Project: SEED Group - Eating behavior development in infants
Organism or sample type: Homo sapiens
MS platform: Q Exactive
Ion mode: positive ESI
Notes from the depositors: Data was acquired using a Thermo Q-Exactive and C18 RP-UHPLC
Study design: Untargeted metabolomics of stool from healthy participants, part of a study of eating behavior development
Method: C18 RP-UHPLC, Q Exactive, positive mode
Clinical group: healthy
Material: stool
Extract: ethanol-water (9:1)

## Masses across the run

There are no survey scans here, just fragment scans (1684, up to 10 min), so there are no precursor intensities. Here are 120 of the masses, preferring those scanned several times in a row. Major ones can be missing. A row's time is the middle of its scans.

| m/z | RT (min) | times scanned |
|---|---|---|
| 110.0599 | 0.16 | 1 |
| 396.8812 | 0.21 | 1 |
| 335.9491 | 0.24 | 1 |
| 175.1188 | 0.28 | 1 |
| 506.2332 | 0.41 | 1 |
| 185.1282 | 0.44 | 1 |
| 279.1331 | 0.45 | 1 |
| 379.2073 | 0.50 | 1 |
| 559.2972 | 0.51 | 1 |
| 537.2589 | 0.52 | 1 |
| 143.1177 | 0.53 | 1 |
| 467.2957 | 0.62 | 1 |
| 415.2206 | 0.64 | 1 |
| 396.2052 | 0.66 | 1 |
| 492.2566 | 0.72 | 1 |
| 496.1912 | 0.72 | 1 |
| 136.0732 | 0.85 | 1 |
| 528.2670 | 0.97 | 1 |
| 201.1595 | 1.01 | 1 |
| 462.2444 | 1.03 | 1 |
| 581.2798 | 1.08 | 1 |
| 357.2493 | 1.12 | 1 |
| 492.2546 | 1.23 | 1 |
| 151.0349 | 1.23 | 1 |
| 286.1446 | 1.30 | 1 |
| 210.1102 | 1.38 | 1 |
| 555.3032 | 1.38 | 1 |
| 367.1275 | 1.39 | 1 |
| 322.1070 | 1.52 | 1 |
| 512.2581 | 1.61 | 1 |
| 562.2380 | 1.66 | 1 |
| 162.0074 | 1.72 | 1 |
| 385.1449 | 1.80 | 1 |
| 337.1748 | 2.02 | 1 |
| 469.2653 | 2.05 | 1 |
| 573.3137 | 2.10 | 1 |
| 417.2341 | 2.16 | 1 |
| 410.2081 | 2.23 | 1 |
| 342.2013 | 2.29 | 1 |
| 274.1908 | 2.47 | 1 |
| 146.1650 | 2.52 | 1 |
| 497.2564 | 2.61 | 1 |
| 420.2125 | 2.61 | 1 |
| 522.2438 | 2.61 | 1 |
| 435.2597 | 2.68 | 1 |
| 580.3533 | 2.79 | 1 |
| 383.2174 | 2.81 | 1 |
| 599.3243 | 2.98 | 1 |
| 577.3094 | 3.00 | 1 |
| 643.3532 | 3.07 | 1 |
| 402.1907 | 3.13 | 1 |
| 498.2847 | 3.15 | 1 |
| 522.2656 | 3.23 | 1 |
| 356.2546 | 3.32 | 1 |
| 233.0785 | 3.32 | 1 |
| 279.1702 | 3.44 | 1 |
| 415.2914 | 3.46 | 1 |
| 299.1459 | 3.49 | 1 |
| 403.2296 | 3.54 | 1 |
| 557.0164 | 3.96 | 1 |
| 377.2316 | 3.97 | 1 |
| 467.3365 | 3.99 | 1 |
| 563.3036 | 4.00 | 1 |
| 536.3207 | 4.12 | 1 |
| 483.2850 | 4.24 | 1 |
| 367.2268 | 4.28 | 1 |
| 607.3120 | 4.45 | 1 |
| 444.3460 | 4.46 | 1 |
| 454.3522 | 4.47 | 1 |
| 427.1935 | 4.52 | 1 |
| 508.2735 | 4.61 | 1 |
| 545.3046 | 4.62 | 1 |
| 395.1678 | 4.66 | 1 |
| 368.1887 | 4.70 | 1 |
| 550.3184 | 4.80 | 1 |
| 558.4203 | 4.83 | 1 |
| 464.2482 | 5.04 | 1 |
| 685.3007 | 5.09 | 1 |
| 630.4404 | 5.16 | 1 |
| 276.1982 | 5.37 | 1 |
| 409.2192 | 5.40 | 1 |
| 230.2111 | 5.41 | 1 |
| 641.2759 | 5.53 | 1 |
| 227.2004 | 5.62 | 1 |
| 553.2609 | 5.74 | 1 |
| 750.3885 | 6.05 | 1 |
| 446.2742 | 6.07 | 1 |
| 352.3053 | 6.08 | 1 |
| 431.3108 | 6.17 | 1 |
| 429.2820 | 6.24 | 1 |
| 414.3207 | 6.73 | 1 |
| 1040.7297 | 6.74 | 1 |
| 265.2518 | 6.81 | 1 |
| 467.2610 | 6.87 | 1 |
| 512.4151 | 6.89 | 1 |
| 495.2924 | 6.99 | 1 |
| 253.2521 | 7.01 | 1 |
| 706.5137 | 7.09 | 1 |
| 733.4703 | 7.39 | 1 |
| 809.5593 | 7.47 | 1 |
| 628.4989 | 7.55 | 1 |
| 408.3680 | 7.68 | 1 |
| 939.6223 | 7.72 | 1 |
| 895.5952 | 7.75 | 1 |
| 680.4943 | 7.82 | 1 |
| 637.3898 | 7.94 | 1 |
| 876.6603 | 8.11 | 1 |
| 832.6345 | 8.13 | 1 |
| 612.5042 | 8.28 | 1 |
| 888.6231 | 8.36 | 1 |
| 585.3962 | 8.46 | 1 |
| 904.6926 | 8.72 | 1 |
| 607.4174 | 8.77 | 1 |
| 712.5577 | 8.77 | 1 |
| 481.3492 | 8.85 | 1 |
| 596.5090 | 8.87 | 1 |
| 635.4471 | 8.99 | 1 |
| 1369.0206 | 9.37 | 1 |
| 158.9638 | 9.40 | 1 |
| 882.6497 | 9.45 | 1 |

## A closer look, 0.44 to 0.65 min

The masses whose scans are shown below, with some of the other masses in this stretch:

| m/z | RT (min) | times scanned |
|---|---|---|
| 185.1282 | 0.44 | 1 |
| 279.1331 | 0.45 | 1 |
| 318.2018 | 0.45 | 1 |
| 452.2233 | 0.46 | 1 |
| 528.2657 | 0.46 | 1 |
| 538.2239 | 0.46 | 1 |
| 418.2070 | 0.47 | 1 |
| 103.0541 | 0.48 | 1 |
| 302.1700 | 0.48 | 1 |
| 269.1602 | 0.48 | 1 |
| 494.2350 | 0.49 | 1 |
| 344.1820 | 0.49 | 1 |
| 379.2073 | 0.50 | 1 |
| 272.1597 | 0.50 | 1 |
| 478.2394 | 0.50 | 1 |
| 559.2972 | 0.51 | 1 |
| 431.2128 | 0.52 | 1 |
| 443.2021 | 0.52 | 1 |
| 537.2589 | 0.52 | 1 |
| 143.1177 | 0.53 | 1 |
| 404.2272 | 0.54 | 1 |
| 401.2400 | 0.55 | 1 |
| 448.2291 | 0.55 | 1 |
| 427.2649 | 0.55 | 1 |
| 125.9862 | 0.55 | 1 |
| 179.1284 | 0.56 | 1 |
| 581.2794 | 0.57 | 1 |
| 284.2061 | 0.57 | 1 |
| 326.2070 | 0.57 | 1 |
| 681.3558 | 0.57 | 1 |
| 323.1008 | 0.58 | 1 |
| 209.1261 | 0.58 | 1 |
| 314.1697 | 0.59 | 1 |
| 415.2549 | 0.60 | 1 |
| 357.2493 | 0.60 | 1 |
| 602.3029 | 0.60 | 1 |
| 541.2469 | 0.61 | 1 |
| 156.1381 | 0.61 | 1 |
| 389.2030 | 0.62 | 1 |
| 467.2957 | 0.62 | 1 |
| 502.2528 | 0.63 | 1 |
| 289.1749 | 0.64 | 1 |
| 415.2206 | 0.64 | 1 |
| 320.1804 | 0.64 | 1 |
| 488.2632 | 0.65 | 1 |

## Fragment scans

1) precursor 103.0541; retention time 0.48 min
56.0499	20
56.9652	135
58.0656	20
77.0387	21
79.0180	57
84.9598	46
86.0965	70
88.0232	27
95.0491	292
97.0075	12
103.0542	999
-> Small ions: 77.0387 C6H5+.

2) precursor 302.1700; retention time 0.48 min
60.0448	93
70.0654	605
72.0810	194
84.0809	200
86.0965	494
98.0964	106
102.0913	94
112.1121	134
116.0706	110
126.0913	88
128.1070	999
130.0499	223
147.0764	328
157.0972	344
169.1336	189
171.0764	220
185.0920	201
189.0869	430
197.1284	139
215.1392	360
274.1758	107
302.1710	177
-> C13H24N3O5+; most likely C13H23N3O5 as [M+H]+. No structure assigned. Likely class: Carboxylic acids and derivatives.
Peaks: 302.1710: C13H24N3O5+ (precursor) | 274.1758: C12H24N3O4+ loss of CO | 215.1392: C10H19N2O3+ loss of C3H5NO2 | 197.1284: C10H17N2O2+ | 189.0869: C7H13N2O4+ | 185.0920: C8H13N2O3+ | 171.0764: C7H11N2O3+ | 169.1336: C9H17N2O+ | 157.0972: C7H13N2O2+ | 147.0764: C5H11N2O3+ | 130.0499: C5H8NO3+ | 128.1070: C7H14NO+ | 126.0913: C7H12NO+ | 116.0706: C5H10NO2+ | 112.1121: C7H14N+ | 102.0913: C5H12NO+ | 98.0964: C6H12N+ | 86.0965: C5H12N+ | 84.0809: C5H10N+ | 72.0810: C4H10N+ | 70.0654: C4H8N+ | 60.0448: C2H6NO+

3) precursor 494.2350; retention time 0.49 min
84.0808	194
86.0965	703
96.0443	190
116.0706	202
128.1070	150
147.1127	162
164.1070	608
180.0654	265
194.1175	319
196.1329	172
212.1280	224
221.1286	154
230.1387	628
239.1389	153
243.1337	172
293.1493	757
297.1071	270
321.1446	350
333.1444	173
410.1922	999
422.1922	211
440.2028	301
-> Best ion formula, uncertain: C20H36N3O11+.
Peaks: 440.2028: C20H30N3O8+ loss of 3 H2O | 422.1922: C20H28N3O7+ | 410.1922: C19H28N3O7+ | 333.1444: C17H21N2O5+ | 243.1337: C11H19N2O4+ | 239.1389: C12H19N2O3+ | 230.1387: C11H20NO4+ | 221.1286: C12H17N2O2+ | 212.1280: C11H18NO3+ | 196.1329: C11H18NO2+ | 194.1175: C11H16NO2+ | 180.0654: C9H10NO3+ | 164.1070: C10H14NO+ | 147.1127: C6H15N2O2+ | 128.1070: C7H14NO+ | 116.0706: C5H10NO2+ | 96.0443: C5H6NO+ | 86.0965: C5H12N+ | 84.0808: C5H10N+

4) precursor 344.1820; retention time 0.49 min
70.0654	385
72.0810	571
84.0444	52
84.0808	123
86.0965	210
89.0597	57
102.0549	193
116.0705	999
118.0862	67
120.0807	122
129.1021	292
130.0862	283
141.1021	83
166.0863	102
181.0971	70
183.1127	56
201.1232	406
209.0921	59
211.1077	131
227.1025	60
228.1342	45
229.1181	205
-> C15H26N3O6+; most likely C15H25N3O6 as [M+H]+. No structure assigned. Likely class: Carboxylic acids and derivatives.
Peaks: 229.1181: C10H17N2O4+ | 228.1342: C10H18N3O3+ | 227.1025: C10H15N2O4+ | 211.1077: C10H15N2O3+ | 209.0921: C10H13N2O3+ | 201.1232: C9H17N2O3+ | 183.1127: C9H15N2O2+ | 181.0971: C9H13N2O2+ | 166.0863: C9H12NO2+ | 141.1021: C7H13N2O+ | 130.0862: C6H12NO2+ | 129.1021: C6H13N2O+ | 120.0807: C8H10N+ | 118.0862: C5H12NO2+ | 116.0705: C5H10NO2+ | 102.0549: C4H8NO2+ | 89.0597: C4H9O2+ | 86.0965: C5H12N+ | 84.0808: C5H10N+ | 84.0444: C4H6NO+ | 72.0810: C4H10N+ | 70.0654: C4H8N+
Structure candidates for C15H25N3O6 [M+H]+, most likely first: Val-Glu-Pro, CC(C)C(N)C(=O)NC(CCC(=O)O)C(=O)N1CCCC1C(=O)O 0.38 | Glu-Val-Pro, CC(C)C(NC(=O)C(N)CCC(=O)O)C(=O)N1CCCC1C(=O)O 0.11 | something else 0.51

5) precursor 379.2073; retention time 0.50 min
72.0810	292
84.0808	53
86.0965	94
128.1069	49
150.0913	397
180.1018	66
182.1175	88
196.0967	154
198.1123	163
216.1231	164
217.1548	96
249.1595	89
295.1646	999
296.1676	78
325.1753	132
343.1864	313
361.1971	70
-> C16H31N2O8+; most likely C16H30N2O8 as [M+H]+. No structure assigned. Likely class: Carboxylic acids and derivatives.
Peaks: 361.1971: C16H29N2O7+ loss of H2O | 343.1864: C16H27N2O6+ loss of 2 H2O | 325.1753: C16H25N2O5+ loss of 3 H2O | 295.1646: C15H23N2O4+ | 249.1595: C14H21N2O2+ | 217.1548: C10H21N2O3+ | 216.1231: C10H18NO4+ | 198.1123: C10H16NO3+ | 196.0967: C10H14NO3+ | 182.1175: C10H16NO2+ | 180.1018: C10H14NO2+ | 150.0913: C9H12NO+ | 128.1069: C7H14NO+ | 86.0965: C5H12N+ | 84.0808: C5H10N+ | 72.0810: C4H10N+
Structure candidates for C16H30N2O8 [M+H]+, most likely first: CC(C)C(NC(=O)C(NCC(=O)C(O)C(O)C(O)CO)C(C)C)C(=O)O (in silico) 0.12 | CC(C)C(NC(=O)C(NCC1(O)OC(CO)C(O)C1O)C(C)C)C(=O)O (in silico) 0.04 | something else 0.84

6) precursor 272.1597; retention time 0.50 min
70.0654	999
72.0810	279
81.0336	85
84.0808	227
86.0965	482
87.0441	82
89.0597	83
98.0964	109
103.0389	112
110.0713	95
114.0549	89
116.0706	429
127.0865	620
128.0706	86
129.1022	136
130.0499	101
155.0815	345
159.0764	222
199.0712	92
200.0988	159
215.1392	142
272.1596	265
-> C12H22N3O4+; most likely C12H21N3O4 as [M+H]+. No structure assigned.
Peaks: 272.1596: C12H22N3O4+ (precursor) | 215.1392: C10H19N2O3+ loss of C2H3NO | 199.0712: C8H11N2O4+ loss of C4H11N | 159.0764: C6H11N2O3+ | 155.0815: C7H11N2O2+ | 130.0499: C5H8NO3+ | 129.1022: C6H13N2O+ | 128.0706: C6H10NO2+ | 127.0865: C6H11N2O+ | 116.0706: C5H10NO2+ | 114.0549: C5H8NO2+ | 110.0713: C5H8N3+ | 103.0389: C4H7O3+ | 98.0964: C6H12N+ | 89.0597: C4H9O2+ | 87.0441: C4H7O2+ | 86.0965: C5H12N+ | 84.0808: C5H10N+ | 81.0336: C5H5O+ | 72.0810: C4H10N+ | 70.0654: C4H8N+

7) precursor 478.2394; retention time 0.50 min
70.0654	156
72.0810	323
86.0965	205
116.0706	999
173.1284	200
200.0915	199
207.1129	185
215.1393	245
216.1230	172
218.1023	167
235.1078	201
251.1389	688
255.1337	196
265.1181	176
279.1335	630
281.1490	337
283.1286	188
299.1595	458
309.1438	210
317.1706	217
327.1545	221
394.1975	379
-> C20H36N3O10+; most likely C20H35N3O10 as [M+H]+. No structure assigned. Likely class: Carboxylic acids and derivatives.
Peaks: 394.1975: C19H28N3O6+ | 327.1545: C15H23N2O6+ | 317.1706: C14H25N2O6+ | 299.1595: C14H23N2O5+ | 283.1286: C13H19N2O5+ | 281.1490: C14H21N2O4+ | 255.1337: C12H19N2O4+ | 251.1389: C13H19N2O3+ | 235.1078: C12H15N2O3+ | 218.1023: C9H16NO5+ | 216.1230: C10H18NO4+ | 215.1393: C10H19N2O3+ | 207.1129: C11H15N2O2+ | 200.0915: C9H14NO4+ | 173.1284: C8H17N2O2+ | 116.0706: C5H10NO2+ | 86.0965: C5H12N+ | 72.0810: C4H10N+ | 70.0654: C4H8N+
Structure candidates for C20H35N3O10 [M+H]+, most likely first: CC(C)C(NC(=O)C(NCC(=O)C(O)C(O)C(O)CO)C(C)O)C(=O)N1CCCC1C(=O)O (in silico) 0.09 | CC(C)C(NCC(=O)C(O)C(O)C(O)CO)C(=O)NC(C(=O)N1CCCC1C(=O)O)C(C)O (in silico) 0.03 | something else 0.88

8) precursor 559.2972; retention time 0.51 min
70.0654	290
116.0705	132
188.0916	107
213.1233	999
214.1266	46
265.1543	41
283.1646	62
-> Tentatively Histidinyl-Isoleucine, CCC(C)C(NC(=O)C(N)Cc1c[nH]cn1)C(=O)O or a related isomer (C12H20N4O3, [2M+Na]+). Another ion of the same compound would help confirm this.
Peaks: 265.1543: C14H21N2O3+ | 213.1233: C10H17N2O3+ | 188.0916: C8H14NO4+ | 116.0705: C5H10NO2+ | 70.0654: C4H8N+

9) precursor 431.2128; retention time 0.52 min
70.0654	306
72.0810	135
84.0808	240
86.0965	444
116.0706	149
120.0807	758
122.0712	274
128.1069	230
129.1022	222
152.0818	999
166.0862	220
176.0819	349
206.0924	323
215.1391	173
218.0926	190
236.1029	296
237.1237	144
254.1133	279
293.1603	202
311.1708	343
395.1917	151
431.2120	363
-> Ion formula C18H31N4O8+; adduct and structure open. A better scan would help confirm this.
Peaks: 431.2120: C18H31N4O8+ (precursor) | 395.1917: C18H27N4O6+ loss of 2 H2O | 254.1133: C11H16N3O4+ | 237.1237: C12H17N2O3+ | 236.1029: C11H14N3O3+ | 218.0926: C11H12N3O2+ | 215.1391: C10H19N2O3+ | 206.0924: C10H12N3O2+ | 176.0819: C9H10N3O+ | 166.0862: C9H12NO2+ | 152.0818: C7H10N3O+ | 129.1022: C6H13N2O+ | 128.1069: C7H14NO+ | 122.0712: C6H8N3+ | 120.0807: C8H10N+ | 116.0706: C5H10NO2+ | 86.0965: C5H12N+ | 84.0808: C5H10N+ | 72.0810: C4H10N+ | 70.0654: C4H8N+

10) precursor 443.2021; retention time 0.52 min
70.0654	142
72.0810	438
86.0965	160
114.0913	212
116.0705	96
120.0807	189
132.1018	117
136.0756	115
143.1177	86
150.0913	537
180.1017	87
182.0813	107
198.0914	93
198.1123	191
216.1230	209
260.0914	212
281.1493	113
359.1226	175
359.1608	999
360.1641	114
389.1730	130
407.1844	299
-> C20H31N2O9+; most likely C20H30N2O9 as [M+H]+. No structure assigned. Likely class: Carboxylic acids and derivatives.
Peaks: 359.1608: C19H23N2O5+ | 359.1226: C18H19N2O6+ | 281.1493: C14H21N2O4+ | 216.1230: C10H18NO4+ | 198.1123: C10H16NO3+ | 198.0914: C13H12NO+ | 182.0813: C9H12NO3+ | 180.1017: C10H14NO2+ | 150.0913: C9H12NO+ | 143.1177: C7H15N2O+ | 136.0756: C8H10NO+ | 132.1018: C6H14NO2+ | 120.0807: C8H10N+ | 116.0705: C5H10NO2+ | 114.0913: C6H12NO+ | 86.0965: C5H12N+ | 72.0810: C4H10N+ | 70.0654: C4H8N+
Structure candidates for C20H30N2O9 [M+H]+, most likely first: CC(C)C(NCC1(O)OCC(O)C(O)C1O)C(=O)NC(Cc1ccc(O)cc1)C(=O)O 0.10 | CC(C)C(NCC(=O)C(O)C(O)C(O)CO)C(=O)NC(Cc1ccc(O)cc1)C(=O)O (in silico) 0.06 | something else 0.84

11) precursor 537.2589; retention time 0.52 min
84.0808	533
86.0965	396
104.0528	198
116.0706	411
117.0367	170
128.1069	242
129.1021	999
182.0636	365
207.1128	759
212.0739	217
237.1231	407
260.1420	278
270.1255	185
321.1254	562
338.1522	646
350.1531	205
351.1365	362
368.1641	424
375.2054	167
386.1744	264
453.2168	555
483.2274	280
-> Mass differences fit 3 H2O to 483.2274, C6H10O5 to 375.2054. Small ions: 129.1021 C6H13N2O+, 128.1069 C7H14NO+, 116.0706 C5H10NO2+, 86.0965 C5H12N+, 84.0808 C5H10N+.

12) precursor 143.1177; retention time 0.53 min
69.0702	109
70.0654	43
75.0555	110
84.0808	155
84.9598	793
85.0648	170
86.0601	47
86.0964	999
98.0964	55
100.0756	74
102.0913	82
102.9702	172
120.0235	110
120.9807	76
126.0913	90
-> Best ion formula, uncertain: C7H15N2O+.
Peaks: 126.0913: C7H12NO+ loss of NH3 | 102.0913: C5H12NO+ loss of C2H3N | 100.0756: C5H10NO+ loss of C2H5N | 98.0964: C6H12N+ loss of CH3NO | 86.0964: C5H12N+ loss of C2H3NO | 86.0601: C4H8NO+ loss of C3H7N | 85.0648: C5H9O+ loss of C2H6N2 | 84.0808: C5H10N+ loss of C2H5NO | 75.0555: C2H7N2O+ loss of C5H8 | 70.0654: C4H8N+ loss of C3H7NO | 69.0702: C5H9+ loss of C2H6N2O

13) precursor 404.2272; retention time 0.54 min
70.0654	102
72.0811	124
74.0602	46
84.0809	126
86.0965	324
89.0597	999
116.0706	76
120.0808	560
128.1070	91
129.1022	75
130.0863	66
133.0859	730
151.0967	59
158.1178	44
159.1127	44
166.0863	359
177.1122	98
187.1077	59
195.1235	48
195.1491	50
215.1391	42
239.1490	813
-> Formula candidates: C19H34NO8+ 0.82. Assuming C19H34NO8+: assigned product ions: 239.1490 C10H23O6+, 195.1235 C8H19O5+, 177.1122 C8H17O4+, 166.0863 C9H12NO2+, 158.1178 C8H16NO2+, 151.0967 C6H15O4+, 89.0597 C4H9O2+.

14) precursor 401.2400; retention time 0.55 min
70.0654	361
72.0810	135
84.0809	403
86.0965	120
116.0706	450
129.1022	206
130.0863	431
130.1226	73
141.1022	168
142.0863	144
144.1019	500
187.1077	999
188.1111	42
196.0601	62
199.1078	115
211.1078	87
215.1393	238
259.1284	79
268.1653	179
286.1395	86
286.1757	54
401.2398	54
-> Best ion formula, uncertain: C18H33N4O6+.
Peaks: 401.2398: C18H33N4O6+ (precursor) | 286.1757: C13H24N3O4+ | 286.1395: C12H20N3O5+ | 268.1653: C13H22N3O3+ | 259.1284: C11H19N2O5+ | 215.1393: C10H19N2O3+ | 211.1078: C10H15N2O3+ | 199.1078: C9H15N2O3+ | 196.0601: C9H10NO4+ | 187.1077: C8H15N2O3+ | 144.1019: C7H14NO2+ | 142.0863: C7H12NO2+ | 141.1022: C7H13N2O+ | 130.1226: C7H16NO+ | 130.0863: C6H12NO2+ | 129.1022: C6H13N2O+ | 116.0706: C5H10NO2+ | 86.0965: C5H12N+ | 84.0809: C5H10N+ | 72.0810: C4H10N+ | 70.0654: C4H8N+

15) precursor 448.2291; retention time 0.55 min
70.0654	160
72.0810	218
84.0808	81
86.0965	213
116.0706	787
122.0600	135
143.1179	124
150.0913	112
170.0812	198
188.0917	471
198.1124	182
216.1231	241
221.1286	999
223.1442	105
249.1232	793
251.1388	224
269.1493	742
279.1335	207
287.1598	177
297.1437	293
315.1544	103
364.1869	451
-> C19H34N3O9+; most likely C19H33N3O9 as [M+H]+. No structure assigned.
Peaks: 364.1869: C18H26N3O5+ | 315.1544: C14H23N2O6+ | 297.1437: C14H21N2O5+ | 287.1598: C13H23N2O5+ | 269.1493: C13H21N2O4+ | 251.1388: C13H19N2O3+ | 223.1442: C12H19N2O2+ | 221.1286: C12H17N2O2+ | 216.1231: C10H18NO4+ | 198.1124: C10H16NO3+ | 188.0917: C8H14NO4+ | 170.0812: C8H12NO3+ | 150.0913: C9H12NO+ | 143.1179: C7H15N2O+ | 122.0600: C7H8NO+ | 116.0706: C5H10NO2+ | 86.0965: C5H12N+ | 84.0808: C5H10N+ | 72.0810: C4H10N+ | 70.0654: C4H8N+
Structure candidates for C19H33N3O9 [M+H]+, most likely first: CC(NC(=O)C(NCC(=O)C(O)C(O)C(O)CO)C(C)C)C(=O)N1CCCC1C(=O)O (in silico) 0.18 | something else 0.82

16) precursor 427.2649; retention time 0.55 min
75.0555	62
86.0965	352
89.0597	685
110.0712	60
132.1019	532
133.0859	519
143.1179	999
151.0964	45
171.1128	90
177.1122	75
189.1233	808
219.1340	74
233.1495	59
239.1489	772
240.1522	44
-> Small ions: 171.1128 C8H15N2O2+, 143.1179 C7H15N2O+, 132.1019 C6H14NO2+, 110.0712 C5H8N3+, 89.0597 C4H9O2+, 86.0965 C5H12N+, 75.0555 C2H7N2O+. Formula candidates: C18H39N2O9+ 0.14.

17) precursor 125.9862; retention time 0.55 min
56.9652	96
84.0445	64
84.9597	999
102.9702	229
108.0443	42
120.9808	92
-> Likely calcium adduct ion: CaC3H4NO2+.

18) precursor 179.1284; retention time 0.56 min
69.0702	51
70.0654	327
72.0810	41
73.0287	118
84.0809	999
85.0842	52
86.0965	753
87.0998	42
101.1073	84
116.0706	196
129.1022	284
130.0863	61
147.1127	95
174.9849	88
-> Small ions: 101.1073 C5H13N2+, 86.0965 C5H12N+, 84.0809 C5H10N+, 70.0654 C4H8N+. Formula candidates: C9H15N4+ 0.39.

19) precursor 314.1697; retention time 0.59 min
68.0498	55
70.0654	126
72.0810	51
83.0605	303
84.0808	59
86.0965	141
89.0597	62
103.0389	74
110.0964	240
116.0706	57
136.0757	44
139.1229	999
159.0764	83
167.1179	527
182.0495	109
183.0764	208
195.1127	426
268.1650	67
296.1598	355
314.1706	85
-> Best ion formula, uncertain: C14H24N3O5+.
Peaks: 314.1706: C14H24N3O5+ (precursor) | 296.1598: C14H22N3O4+ loss of H2O | 268.1650: C13H22N3O3+ loss of CH2O2 | 195.1127: C10H15N2O2+ | 183.0764: C8H11N2O3+ | 167.1179: C9H15N2O+ | 159.0764: C6H11N2O3+ | 139.1229: C8H15N2+ | 136.0757: C8H10NO+ | 116.0706: C5H10NO2+ | 110.0964: C7H12N+ | 103.0389: C4H7O3+ | 89.0597: C4H9O2+ | 86.0965: C5H12N+ | 84.0808: C5H10N+ | 83.0605: C4H7N2+ | 72.0810: C4H10N+ | 70.0654: C4H8N+ | 68.0498: C4H6N+

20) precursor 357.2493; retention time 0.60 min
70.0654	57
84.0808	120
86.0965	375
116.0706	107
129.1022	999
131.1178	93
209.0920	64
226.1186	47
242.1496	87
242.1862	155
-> C17H33N4O4+; most likely C17H32N4O4 as [M+H]+. No structure assigned.
Peaks: 242.1862: C12H24N3O2+ | 242.1496: C11H20N3O3+ | 226.1186: C10H16N3O3+ | 131.1178: C6H15N2O+ | 129.1022: C6H13N2O+ | 116.0706: C5H10NO2+ | 86.0965: C5H12N+ | 84.0808: C5H10N+ | 70.0654: C4H8N+

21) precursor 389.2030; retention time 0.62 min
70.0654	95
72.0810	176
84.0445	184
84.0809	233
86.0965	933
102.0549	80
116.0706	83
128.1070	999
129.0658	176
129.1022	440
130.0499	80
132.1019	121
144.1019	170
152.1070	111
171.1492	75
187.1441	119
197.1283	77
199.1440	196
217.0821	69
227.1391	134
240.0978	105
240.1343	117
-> C16H29N4O7+; most likely C16H28N4O7 as [M+H]+. No structure assigned.
Peaks: 240.1343: C11H18N3O3+ | 240.0978: C10H14N3O4+ | 227.1391: C11H19N2O3+ | 217.0821: C8H13N2O5+ | 199.1440: C10H19N2O2+ | 197.1283: C10H17N2O2+ | 187.1441: C9H19N2O2+ | 171.1492: C9H19N2O+ | 152.1070: C9H14NO+ | 144.1019: C7H14NO2+ | 132.1019: C6H14NO2+ | 130.0499: C5H8NO3+ | 129.1022: C6H13N2O+ | 129.0658: C5H9N2O2+ | 128.1070: C7H14NO+ | 116.0706: C5H10NO2+ | 102.0549: C4H8NO2+ | 86.0965: C5H12N+ | 84.0809: C5H10N+ | 84.0445: C4H6NO+ | 72.0810: C4H10N+ | 70.0654: C4H8N+

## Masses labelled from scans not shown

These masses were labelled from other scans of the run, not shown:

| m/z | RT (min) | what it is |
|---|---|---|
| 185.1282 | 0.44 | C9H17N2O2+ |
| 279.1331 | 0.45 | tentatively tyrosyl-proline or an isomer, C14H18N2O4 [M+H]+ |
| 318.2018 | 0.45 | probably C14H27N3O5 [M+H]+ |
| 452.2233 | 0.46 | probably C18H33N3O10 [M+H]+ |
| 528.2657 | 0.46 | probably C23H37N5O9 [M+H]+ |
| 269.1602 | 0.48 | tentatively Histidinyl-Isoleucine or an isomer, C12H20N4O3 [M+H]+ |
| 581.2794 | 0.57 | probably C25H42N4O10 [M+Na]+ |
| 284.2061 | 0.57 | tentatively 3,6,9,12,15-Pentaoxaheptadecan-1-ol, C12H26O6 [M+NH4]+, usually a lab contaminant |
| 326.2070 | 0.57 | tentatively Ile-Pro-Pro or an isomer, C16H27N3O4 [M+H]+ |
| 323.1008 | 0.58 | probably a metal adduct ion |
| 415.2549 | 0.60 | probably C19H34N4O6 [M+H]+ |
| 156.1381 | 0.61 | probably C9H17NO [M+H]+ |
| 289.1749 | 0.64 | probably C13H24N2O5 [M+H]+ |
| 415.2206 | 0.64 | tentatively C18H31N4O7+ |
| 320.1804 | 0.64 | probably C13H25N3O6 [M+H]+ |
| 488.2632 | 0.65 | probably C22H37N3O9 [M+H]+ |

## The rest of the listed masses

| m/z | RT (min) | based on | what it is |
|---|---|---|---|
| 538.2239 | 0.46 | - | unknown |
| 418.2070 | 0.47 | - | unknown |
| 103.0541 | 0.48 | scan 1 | unknown |
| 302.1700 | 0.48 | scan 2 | probably C13H23N3O5 [M+H]+ |
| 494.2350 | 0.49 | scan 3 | tentatively C20H36N3O11+ |
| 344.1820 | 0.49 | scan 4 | probably C15H25N3O6 [M+H]+ |
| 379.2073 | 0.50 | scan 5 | probably C16H30N2O8 [M+H]+ |
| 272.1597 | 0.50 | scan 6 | probably C12H21N3O4 [M+H]+ |
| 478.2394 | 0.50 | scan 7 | probably C20H35N3O10 [M+H]+ |
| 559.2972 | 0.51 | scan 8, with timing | tentatively Histidinyl-Isoleucine or an isomer, C12H20N4O3 [2M+Na]+, though it may just be [M+H]+ of the molecule that gives 581.2794 (C25H42N4O10) |
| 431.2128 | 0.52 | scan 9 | probably C18H31N4O8+ |
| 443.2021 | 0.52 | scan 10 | probably C20H30N2O9 [M+H]+ |
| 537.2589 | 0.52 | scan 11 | unknown |
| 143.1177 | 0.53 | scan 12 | tentatively C7H15N2O+ |
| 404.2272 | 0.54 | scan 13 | unknown |
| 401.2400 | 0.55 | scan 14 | tentatively C18H33N4O6+ |
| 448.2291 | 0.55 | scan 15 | probably C19H33N3O9 [M+H]+ |
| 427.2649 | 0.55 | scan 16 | unknown |
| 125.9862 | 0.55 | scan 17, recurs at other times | probably a calcium adduct ion (perhaps background, or a peak's tail) |
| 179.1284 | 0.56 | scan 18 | unknown |
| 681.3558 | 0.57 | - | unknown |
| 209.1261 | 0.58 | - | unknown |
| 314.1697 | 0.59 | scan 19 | tentatively C14H24N3O5+ |
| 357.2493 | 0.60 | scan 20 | probably C17H32N4O4 [M+H]+ |
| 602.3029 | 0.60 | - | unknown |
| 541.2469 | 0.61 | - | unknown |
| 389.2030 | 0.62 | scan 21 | probably C16H28N4O7 [M+H]+ |
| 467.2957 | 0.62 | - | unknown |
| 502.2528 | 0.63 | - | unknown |